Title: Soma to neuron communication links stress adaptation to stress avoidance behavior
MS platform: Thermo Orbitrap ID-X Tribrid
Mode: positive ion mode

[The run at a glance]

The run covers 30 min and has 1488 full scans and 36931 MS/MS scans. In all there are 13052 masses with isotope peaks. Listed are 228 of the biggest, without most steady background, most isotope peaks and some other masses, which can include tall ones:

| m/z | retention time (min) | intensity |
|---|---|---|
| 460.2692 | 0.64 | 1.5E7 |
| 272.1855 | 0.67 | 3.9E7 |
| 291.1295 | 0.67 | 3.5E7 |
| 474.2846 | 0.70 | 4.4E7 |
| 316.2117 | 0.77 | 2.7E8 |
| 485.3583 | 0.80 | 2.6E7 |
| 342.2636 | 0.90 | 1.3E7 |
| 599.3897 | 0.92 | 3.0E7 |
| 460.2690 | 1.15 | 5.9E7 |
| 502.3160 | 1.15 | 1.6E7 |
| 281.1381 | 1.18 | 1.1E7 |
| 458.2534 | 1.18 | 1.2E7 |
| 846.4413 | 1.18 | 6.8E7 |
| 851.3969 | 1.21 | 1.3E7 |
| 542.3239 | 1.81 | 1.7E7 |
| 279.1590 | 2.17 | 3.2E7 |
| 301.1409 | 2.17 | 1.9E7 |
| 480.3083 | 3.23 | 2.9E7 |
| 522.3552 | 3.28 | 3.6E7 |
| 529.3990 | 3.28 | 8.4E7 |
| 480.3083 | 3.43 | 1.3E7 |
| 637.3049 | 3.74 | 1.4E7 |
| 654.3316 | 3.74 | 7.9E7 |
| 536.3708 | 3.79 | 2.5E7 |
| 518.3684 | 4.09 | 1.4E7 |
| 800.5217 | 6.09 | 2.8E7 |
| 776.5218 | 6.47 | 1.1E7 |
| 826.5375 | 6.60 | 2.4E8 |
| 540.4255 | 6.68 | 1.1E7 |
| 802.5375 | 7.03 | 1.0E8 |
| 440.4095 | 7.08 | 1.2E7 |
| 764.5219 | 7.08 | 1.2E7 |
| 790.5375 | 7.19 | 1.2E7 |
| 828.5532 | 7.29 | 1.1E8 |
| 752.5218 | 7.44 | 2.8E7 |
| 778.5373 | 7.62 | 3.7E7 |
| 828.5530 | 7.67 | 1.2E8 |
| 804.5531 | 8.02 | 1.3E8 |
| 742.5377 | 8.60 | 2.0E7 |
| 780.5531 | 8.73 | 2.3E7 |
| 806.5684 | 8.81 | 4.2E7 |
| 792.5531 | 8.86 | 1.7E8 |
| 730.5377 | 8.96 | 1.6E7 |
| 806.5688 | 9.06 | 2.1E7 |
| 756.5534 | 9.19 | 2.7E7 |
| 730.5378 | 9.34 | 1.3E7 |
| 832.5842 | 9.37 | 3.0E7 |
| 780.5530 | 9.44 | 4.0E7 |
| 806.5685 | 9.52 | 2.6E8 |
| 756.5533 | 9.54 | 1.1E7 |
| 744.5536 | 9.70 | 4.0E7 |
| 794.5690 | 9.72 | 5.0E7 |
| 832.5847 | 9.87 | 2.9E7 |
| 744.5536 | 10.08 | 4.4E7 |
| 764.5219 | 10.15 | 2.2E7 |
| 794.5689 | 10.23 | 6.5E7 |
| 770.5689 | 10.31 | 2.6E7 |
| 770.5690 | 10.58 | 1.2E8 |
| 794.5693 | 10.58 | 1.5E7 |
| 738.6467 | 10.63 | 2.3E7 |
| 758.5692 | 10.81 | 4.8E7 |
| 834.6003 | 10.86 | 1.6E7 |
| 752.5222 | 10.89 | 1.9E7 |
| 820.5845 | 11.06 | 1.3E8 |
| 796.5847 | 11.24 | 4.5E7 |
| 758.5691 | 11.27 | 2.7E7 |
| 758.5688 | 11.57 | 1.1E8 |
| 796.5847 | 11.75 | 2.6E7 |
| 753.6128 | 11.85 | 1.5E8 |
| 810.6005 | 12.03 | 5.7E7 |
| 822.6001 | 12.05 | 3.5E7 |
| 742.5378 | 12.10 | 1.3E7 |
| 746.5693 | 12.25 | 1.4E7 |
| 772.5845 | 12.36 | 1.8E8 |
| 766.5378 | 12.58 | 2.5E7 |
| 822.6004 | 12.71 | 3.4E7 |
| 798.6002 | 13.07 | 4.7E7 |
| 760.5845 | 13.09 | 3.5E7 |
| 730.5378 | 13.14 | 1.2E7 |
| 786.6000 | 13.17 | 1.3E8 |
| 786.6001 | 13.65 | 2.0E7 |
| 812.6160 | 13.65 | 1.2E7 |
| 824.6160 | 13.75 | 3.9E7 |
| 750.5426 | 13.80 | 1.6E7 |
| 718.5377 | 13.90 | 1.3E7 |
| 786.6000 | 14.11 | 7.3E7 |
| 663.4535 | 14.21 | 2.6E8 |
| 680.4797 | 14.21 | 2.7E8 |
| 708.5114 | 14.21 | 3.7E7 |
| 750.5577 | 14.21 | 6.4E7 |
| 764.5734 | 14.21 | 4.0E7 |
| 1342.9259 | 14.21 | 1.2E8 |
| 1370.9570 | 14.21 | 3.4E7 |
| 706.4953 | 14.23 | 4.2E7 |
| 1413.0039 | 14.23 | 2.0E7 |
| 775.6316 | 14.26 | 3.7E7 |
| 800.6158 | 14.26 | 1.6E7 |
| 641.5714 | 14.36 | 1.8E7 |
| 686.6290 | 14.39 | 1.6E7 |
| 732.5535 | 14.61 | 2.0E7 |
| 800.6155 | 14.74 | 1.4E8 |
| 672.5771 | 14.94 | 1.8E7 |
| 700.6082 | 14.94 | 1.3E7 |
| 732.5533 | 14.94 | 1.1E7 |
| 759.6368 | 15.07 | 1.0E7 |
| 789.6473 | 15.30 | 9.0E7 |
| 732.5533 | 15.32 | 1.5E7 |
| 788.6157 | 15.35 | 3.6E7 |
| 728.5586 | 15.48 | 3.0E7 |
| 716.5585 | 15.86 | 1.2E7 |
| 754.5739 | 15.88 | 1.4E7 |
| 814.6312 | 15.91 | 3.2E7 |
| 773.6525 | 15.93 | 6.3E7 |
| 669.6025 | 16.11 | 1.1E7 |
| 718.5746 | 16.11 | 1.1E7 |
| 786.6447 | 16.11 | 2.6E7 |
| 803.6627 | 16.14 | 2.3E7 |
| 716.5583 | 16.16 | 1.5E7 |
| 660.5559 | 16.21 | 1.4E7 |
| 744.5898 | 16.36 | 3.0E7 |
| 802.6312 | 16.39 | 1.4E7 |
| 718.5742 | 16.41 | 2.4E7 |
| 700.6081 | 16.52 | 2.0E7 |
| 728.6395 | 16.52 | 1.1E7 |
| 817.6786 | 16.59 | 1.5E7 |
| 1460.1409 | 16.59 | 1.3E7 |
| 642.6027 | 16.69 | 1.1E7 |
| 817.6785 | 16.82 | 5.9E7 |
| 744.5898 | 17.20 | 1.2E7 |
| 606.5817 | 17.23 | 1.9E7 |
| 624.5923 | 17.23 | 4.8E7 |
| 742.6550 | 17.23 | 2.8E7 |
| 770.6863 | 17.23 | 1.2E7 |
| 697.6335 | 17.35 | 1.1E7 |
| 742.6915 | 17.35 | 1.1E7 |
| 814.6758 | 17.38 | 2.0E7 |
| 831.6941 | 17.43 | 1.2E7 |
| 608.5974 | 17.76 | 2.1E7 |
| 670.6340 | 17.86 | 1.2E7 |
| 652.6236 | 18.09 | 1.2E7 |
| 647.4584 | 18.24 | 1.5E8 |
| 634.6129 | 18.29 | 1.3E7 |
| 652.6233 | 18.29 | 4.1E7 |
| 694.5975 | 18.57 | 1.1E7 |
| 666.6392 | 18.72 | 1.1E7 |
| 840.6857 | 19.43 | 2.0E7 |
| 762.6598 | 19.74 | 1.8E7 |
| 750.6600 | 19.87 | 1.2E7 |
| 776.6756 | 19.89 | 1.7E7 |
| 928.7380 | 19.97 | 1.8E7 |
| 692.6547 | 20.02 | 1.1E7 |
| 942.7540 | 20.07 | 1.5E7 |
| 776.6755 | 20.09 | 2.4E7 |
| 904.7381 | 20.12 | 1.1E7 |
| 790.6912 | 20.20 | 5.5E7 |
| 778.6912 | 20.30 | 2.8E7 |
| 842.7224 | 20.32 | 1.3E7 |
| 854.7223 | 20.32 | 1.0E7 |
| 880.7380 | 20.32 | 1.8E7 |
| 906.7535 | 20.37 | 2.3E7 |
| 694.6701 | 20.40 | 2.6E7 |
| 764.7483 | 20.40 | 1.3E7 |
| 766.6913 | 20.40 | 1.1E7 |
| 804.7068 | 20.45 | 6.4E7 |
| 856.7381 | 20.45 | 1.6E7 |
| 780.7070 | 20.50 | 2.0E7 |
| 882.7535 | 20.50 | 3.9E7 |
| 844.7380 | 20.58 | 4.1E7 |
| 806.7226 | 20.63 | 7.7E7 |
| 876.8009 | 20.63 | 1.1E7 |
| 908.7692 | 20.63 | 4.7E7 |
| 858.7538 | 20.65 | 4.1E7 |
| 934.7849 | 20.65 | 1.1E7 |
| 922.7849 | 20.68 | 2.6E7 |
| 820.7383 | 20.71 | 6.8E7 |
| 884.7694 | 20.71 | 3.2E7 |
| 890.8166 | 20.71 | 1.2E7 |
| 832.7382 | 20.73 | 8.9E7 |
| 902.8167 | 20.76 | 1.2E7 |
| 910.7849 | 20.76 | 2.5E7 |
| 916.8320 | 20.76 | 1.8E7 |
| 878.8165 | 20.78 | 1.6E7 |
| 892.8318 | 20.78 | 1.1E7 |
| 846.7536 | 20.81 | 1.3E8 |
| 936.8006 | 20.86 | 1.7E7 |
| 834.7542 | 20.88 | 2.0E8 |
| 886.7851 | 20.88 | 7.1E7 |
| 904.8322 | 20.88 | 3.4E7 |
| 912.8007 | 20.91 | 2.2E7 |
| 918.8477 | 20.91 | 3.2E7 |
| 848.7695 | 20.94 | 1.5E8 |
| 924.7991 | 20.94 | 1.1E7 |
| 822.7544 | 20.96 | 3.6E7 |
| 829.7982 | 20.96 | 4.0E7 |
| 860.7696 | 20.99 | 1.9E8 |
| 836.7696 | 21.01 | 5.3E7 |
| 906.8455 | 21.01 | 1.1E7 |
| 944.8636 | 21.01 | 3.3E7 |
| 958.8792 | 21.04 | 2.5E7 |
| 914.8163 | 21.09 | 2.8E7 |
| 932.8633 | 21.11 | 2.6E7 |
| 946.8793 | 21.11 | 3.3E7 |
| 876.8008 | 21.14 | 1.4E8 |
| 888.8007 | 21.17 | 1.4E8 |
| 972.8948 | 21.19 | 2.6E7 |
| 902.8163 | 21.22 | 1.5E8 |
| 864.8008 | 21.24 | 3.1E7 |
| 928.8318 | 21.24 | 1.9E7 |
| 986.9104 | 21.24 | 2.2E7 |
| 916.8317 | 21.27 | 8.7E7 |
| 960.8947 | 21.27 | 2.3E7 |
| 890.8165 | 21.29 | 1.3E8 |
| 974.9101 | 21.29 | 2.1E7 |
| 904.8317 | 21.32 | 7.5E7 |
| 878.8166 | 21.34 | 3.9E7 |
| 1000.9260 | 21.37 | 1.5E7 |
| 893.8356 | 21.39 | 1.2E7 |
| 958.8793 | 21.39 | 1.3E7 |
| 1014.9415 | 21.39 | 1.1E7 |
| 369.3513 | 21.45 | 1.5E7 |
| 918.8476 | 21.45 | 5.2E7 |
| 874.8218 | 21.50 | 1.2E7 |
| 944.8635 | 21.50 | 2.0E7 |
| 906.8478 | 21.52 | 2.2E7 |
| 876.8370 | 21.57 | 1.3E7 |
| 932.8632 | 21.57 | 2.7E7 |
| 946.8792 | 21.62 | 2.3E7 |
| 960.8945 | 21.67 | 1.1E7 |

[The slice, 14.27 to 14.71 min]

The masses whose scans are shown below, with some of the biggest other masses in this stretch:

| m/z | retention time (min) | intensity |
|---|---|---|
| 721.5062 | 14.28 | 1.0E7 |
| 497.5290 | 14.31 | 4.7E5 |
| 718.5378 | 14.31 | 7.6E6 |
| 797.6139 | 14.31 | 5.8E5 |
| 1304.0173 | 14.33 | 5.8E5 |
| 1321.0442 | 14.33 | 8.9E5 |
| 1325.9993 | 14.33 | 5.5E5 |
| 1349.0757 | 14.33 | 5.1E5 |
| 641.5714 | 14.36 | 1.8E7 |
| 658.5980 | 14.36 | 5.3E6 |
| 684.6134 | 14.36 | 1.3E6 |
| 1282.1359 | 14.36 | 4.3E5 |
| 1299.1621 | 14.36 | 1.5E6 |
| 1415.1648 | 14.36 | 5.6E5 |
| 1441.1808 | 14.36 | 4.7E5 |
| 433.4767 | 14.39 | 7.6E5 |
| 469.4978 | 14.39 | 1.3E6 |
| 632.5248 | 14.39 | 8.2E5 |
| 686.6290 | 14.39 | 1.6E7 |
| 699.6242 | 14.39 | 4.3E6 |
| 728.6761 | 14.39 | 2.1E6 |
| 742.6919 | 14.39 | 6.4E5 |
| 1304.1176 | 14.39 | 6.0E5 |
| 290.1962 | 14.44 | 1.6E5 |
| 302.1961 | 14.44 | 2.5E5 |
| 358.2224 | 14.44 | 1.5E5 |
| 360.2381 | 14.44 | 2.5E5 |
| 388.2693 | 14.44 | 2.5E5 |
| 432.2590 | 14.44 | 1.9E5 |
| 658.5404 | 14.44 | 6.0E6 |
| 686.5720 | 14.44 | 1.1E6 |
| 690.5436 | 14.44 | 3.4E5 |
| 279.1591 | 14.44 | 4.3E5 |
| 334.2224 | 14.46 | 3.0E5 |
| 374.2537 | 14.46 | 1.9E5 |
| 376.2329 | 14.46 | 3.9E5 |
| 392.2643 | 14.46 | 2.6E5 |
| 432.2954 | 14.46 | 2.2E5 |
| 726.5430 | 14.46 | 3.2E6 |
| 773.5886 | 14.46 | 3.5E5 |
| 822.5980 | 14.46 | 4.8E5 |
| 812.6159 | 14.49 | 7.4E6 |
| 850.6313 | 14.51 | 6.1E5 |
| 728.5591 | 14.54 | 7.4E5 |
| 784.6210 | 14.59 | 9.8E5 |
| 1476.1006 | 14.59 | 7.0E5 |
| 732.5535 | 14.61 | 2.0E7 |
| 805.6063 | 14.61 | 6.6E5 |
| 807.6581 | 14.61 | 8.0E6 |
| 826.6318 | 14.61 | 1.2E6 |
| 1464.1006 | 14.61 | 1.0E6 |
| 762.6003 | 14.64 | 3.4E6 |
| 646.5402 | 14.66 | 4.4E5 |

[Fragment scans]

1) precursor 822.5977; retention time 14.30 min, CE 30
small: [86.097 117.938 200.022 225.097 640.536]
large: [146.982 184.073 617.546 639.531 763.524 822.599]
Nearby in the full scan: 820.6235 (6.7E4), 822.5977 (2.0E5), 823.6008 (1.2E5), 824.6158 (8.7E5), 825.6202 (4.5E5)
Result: Tentative composition C45H86NNaO8P+.
Peak assignments: 86.097: C5H12N+; 146.982: C2H5NaO4P+; 617.546: C38H74NaO4+; 763.524: C42H77NaO8P+ (loss of C3H9N); 822.599: C45H86NNaO8P+ precursor

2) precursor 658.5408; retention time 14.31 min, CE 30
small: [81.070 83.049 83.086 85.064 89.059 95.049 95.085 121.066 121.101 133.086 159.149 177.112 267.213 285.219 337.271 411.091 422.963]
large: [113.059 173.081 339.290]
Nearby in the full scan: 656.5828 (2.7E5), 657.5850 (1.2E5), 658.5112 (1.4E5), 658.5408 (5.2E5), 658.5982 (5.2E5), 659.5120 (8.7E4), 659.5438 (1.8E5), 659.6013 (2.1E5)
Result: The ion is C41H72NO5+. Estimated probability 0.97. Likely class: Glycerolipids.
Peak assignments: 81.070: C6H9+; 83.049: C5H7O+; 83.086: C6H11+; 85.064: C5H9O+; 95.049: C6H7O+; 95.085: C7H11+; 113.059: C6H9O2+; 121.101: C9H13+; 173.081: C8H13O4+; 339.290: C24H37N+•

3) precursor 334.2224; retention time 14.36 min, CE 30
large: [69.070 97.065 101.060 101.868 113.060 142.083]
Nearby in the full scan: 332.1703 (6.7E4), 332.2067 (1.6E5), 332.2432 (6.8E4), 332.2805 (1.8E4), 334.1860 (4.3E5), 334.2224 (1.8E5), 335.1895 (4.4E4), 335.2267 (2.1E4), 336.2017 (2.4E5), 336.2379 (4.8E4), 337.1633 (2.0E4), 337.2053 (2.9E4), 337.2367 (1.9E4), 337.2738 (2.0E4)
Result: The ion is C16H32NO6+. Estimated probability 0.95.
Peak assignments: 69.070: C5H9+; 97.065: C6H9O+; 101.060: C5H9O2+; 113.060: C6H9O2+

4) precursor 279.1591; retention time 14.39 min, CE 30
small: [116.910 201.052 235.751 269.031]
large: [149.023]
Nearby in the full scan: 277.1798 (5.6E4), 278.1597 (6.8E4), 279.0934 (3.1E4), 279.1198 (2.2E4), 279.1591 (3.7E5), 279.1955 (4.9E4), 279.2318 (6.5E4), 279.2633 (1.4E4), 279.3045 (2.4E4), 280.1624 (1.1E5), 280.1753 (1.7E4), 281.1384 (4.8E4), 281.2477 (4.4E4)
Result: The ion is C16H23O4+. Estimated probability 0.93. Likely class: Benzene and substituted derivatives.
Ranked candidates for C16H22O4 [M+H]+: Dibutyl phthalate, CCCCOC(=O)c1ccccc1C(=O)OCCCC (0.26); Octyl hydrogen phthalate, CCCCCCCCOC(=O)c1ccccc1C(=O)O (0.05); Diisobutyl phthalate, CC(C)COC(=O)c1ccccc1C(=O)OCC(C)C (0.05); not listed (0.64)
Peak assignments: 149.023: C8H5O3+

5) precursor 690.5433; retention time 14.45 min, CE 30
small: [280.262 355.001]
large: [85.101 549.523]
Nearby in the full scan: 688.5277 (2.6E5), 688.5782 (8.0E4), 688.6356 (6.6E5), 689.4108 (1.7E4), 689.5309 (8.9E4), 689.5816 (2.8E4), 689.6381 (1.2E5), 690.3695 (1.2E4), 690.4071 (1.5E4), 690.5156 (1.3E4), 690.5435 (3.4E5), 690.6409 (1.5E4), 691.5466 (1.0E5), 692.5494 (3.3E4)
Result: Tentative composition C38H77NO7P+. Estimated probability 0.66.
Peak assignments: 85.101: C6H13+; 280.262: C18H34NO+; 549.523: C36H69O3+

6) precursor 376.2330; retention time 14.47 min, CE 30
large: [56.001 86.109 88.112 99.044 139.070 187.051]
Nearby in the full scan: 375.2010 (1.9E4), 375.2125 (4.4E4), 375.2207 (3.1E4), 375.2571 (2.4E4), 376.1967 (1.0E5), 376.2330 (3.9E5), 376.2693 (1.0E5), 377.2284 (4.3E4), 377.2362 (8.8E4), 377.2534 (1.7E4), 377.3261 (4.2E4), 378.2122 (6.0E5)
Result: Tentative composition C18H34NO7+. This scan alone may not settle the call. Estimated probability 0.83.
Peak assignments: 88.112: C5H14N+; 99.044: C5H7O2+

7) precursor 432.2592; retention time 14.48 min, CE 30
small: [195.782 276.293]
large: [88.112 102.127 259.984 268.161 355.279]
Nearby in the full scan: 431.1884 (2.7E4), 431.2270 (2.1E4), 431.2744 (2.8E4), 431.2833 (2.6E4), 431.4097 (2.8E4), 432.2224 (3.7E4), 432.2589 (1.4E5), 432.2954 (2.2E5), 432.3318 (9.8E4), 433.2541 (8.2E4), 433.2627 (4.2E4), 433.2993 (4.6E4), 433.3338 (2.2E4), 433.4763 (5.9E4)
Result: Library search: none. Formula: undetermined. Fragments with one fitting formula: 102.127 C6H16N+, 88.112 C5H14N+. The spectrum may be mixed.

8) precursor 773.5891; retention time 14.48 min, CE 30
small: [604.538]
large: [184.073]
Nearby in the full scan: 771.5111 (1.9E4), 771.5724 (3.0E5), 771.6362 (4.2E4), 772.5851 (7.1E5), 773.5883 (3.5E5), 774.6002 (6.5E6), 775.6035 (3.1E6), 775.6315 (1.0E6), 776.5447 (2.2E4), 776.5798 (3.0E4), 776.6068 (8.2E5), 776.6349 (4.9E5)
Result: Probably PE 38:2, C43H82NO8P, as [M+H]+. The selected precursor is its M+1 isotope peak. Estimated probability 0.90.

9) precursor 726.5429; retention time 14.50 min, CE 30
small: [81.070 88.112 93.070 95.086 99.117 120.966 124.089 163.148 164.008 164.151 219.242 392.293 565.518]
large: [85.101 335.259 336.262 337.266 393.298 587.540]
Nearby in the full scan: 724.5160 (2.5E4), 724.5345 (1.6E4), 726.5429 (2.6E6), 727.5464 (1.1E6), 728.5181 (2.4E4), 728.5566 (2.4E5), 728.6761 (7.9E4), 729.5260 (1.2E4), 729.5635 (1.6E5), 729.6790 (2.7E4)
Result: Probably PE O-36:4, C41H76NO7P, as [M+H]+. Estimated probability 0.87.
Peak assignments: 81.070: C6H9+; 85.101: C6H13+; 88.112: C5H14N+; 93.070: C7H9+; 95.086: C7H11+; 99.117: C7H15+; 163.148: C12H19+; 335.259: C24H33N+•; 392.293: C20H43NO4P+; 393.298: C24H41O4+; 565.518: C36H69O4+; 587.540: C39H71O3+

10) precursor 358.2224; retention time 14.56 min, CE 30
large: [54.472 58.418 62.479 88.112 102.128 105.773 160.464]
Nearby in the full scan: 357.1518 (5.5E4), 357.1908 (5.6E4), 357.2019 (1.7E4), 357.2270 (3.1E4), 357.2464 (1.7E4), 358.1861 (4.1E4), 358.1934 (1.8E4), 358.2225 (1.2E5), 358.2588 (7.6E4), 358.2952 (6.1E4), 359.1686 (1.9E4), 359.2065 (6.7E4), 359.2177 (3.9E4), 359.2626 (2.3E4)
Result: Tentative composition C18H32NO6+. This ion alone may not settle the call. Some main peaks are unassigned, so the spectrum may be mixed. The spectrum may be mixed.

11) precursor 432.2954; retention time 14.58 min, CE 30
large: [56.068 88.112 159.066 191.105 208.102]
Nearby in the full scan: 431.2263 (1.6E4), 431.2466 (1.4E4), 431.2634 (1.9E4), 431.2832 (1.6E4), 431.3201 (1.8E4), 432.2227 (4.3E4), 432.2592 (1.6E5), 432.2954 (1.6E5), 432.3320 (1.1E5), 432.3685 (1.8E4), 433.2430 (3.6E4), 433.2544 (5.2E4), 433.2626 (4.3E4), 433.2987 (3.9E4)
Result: Tentative composition C22H42NO7+. This scan alone may not settle the call. Estimated probability 0.71. The spectrum may be mixed.
Peak assignments: 88.112: C5H14N+; 159.066: C7H11O4+

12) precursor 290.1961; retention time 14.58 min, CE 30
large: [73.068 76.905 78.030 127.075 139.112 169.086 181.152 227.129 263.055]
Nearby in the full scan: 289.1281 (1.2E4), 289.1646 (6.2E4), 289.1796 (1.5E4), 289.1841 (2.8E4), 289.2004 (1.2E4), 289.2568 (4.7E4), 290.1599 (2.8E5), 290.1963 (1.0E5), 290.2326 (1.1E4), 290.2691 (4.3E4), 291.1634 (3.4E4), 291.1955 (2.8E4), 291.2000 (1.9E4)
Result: Tentative composition C14H28NO5+. This scan alone may not settle the call. The spectrum may be mixed.

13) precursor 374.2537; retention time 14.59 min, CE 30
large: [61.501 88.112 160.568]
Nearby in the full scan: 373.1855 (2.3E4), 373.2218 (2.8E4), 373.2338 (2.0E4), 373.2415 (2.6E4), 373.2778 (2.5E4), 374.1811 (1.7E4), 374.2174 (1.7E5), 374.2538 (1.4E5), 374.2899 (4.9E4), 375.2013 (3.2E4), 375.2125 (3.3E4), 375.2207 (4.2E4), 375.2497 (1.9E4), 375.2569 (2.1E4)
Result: Tentative composition C19H36NO6+. This scan alone may not settle the call. Some main peaks are unassigned, so the spectrum may be mixed. The spectrum may be mixed.

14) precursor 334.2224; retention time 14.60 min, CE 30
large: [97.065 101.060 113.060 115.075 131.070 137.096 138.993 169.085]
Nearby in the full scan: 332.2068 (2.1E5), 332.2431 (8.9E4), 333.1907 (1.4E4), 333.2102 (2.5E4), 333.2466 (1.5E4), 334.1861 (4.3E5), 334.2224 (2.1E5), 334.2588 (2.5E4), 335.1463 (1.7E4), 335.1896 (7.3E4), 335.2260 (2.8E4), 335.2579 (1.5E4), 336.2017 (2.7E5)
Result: Likely formula C16H28O6 ([M+NH4]+, ion C16H32NO6+). Estimated probability 0.73. The spectrum may be mixed.
Peak assignments: 97.065: C6H9O+; 101.060: C5H9O2+; 113.060: C6H9O2+; 115.075: C6H11O2+; 131.070: C6H11O3+; 137.096: C9H13O+; 169.085: C9H13O3+

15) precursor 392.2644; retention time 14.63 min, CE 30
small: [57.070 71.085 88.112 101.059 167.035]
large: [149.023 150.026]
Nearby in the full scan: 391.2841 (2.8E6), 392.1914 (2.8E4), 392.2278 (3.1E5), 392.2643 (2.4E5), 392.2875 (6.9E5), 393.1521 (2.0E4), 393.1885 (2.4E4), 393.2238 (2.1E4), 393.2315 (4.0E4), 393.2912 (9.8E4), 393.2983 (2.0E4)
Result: Tentative composition C19H38NO7+. This ion alone may not settle the call. Estimated probability 0.72. The spectrum may be mixed.
Peak assignments: 57.070: C4H9+; 71.085: C5H11+; 88.112: C5H14N+; 101.059: C5H9O2+; 149.023: C8H5O3+

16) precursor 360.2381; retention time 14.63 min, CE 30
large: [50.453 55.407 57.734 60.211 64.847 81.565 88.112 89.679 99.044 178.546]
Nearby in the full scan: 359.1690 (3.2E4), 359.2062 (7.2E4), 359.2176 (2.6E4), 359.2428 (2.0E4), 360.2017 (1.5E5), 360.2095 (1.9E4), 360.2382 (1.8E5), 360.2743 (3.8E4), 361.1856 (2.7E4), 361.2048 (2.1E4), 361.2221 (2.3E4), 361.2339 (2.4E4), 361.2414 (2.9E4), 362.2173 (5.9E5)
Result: The ion is C18H34NO6+. This ion alone may not settle the call. Some main peaks are unassigned, so the spectrum may be mixed. The spectrum may be mixed.

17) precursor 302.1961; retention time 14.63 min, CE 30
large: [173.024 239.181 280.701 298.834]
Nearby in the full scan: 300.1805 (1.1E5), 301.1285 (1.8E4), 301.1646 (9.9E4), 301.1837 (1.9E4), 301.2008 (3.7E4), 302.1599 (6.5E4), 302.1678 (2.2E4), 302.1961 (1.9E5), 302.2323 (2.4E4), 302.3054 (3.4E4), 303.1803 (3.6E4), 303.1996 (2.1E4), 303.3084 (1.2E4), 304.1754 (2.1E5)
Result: Tentative composition C15H28NO5+. This scan alone may not settle the call. Some main peaks are unassigned, so the spectrum may be mixed.

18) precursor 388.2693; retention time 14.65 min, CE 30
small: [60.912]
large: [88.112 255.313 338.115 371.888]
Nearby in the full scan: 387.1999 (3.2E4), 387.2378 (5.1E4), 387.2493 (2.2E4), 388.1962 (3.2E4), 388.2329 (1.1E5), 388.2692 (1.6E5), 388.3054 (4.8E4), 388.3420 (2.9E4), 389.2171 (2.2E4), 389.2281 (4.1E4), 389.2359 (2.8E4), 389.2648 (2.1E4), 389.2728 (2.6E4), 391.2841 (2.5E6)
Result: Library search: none. Formula candidates: C20H38NO6+ 0.11. Fragments with one fitting formula: 88.112 C5H14N+. The spectrum may be mixed.

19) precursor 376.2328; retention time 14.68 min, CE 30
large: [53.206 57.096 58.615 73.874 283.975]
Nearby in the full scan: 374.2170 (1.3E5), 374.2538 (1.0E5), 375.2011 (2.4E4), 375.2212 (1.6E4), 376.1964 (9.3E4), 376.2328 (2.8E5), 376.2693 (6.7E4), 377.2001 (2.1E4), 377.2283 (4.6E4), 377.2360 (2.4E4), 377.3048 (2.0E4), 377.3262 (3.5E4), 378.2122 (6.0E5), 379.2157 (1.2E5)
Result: Tentative composition C18H34NO7+. This scan alone may not settle the call. Some main peaks are unassigned, so the spectrum may be mixed.

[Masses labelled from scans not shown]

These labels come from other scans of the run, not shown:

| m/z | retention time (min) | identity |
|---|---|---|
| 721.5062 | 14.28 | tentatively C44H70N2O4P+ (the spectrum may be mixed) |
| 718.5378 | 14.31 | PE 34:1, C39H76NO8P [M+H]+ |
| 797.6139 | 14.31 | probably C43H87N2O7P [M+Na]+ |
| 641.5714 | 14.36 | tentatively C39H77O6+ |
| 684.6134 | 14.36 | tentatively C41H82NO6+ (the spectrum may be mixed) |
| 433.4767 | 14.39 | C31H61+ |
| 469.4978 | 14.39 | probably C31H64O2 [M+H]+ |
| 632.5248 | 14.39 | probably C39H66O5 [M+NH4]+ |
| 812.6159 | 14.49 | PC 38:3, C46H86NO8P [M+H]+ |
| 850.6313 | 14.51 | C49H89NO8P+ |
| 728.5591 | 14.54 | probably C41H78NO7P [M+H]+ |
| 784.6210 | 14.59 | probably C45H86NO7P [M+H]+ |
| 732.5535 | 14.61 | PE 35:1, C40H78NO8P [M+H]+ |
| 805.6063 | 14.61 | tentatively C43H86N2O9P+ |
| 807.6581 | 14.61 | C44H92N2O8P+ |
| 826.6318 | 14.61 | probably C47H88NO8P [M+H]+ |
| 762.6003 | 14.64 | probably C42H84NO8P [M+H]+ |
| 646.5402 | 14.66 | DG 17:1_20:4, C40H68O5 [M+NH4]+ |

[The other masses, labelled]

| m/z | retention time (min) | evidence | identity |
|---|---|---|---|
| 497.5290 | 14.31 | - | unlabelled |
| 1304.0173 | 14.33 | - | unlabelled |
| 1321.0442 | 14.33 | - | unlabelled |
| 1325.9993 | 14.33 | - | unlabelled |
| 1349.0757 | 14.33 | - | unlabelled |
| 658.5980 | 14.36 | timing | probably [M+NH4]+ of the molecule that gives 641.5714 (tentatively C39H76O6) |
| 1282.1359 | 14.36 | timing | probably [2M+H]+ of the molecule that gives 641.5714 (tentatively C39H76O6) |
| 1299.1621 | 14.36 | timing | probably [2M+NH4]+ of the molecule that gives 641.5714 (tentatively C39H76O6) |
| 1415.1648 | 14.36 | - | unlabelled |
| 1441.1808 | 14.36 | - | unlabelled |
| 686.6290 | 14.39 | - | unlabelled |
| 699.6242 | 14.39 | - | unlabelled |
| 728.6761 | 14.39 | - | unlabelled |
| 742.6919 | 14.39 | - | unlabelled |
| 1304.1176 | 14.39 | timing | probably [2M+Na]+ of the molecule that gives 641.5714 (tentatively C39H76O6) |
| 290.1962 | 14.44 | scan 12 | tentatively C14H28NO5+ (the spectrum may be mixed) |
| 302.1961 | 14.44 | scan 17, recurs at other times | tentatively C15H28NO5+ (the spectrum may be mixed) (perhaps background, or a peak's tail) |
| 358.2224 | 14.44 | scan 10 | tentatively C18H32NO6+ (the spectrum may be mixed) |
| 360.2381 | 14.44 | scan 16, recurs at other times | probably C18H34NO6+ (the spectrum may be mixed) (perhaps background, or a peak's tail) |
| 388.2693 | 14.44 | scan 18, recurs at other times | unlabelled (perhaps background, or a peak's tail) |
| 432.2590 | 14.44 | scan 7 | unlabelled |
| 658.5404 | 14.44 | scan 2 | C41H72NO5+ |
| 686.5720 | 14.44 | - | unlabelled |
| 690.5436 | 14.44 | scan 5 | tentatively C38H77NO7P+ |
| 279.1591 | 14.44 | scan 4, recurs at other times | C16H23O4+ (perhaps background, or a peak's tail) |
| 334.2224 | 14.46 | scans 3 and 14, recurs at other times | probably C16H28O6 [M+NH4]+ (the spectrum may be mixed) (perhaps background, or a peak's tail) |
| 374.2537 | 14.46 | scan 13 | tentatively C19H36NO6+ (the spectrum may be mixed) |
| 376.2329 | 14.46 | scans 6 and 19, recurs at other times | tentatively C18H34NO7+ (perhaps background, or a peak's tail) |
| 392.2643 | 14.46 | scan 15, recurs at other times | tentatively C19H38NO7+ (the spectrum may be mixed) (perhaps background, or a peak's tail) |
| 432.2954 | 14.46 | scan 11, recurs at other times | tentatively C22H42NO7+ (the spectrum may be mixed) (perhaps background, or a peak's tail) |
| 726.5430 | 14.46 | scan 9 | likely PE O-36:4, C41H76NO7P [M+H]+ |
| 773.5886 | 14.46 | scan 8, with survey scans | probably an isotope peak of 772.5853 |
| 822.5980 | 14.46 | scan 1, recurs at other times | tentatively C45H86NNaO8P+ (perhaps background, or a peak's tail) |
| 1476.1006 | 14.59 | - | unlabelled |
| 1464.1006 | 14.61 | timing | probably [2M+H]+ of the molecule that gives 732.5535 (PE 35:1) |

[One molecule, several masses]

- At 14.36 min, 5 masses probably come from one molecule, C39H76O6: 641.5714 [M+H]+, 658.5980 [M+NH4]+, 1282.1359 [2M+H]+, 1304.1176 [2M+Na]+ and 1299.1621 [2M+NH4]+.
- At 14.61 min, 2 masses probably come from one molecule, PE 35:1 (C40H78NO8P): 732.5535 [M+H]+ and 1464.1006 [2M+H]+.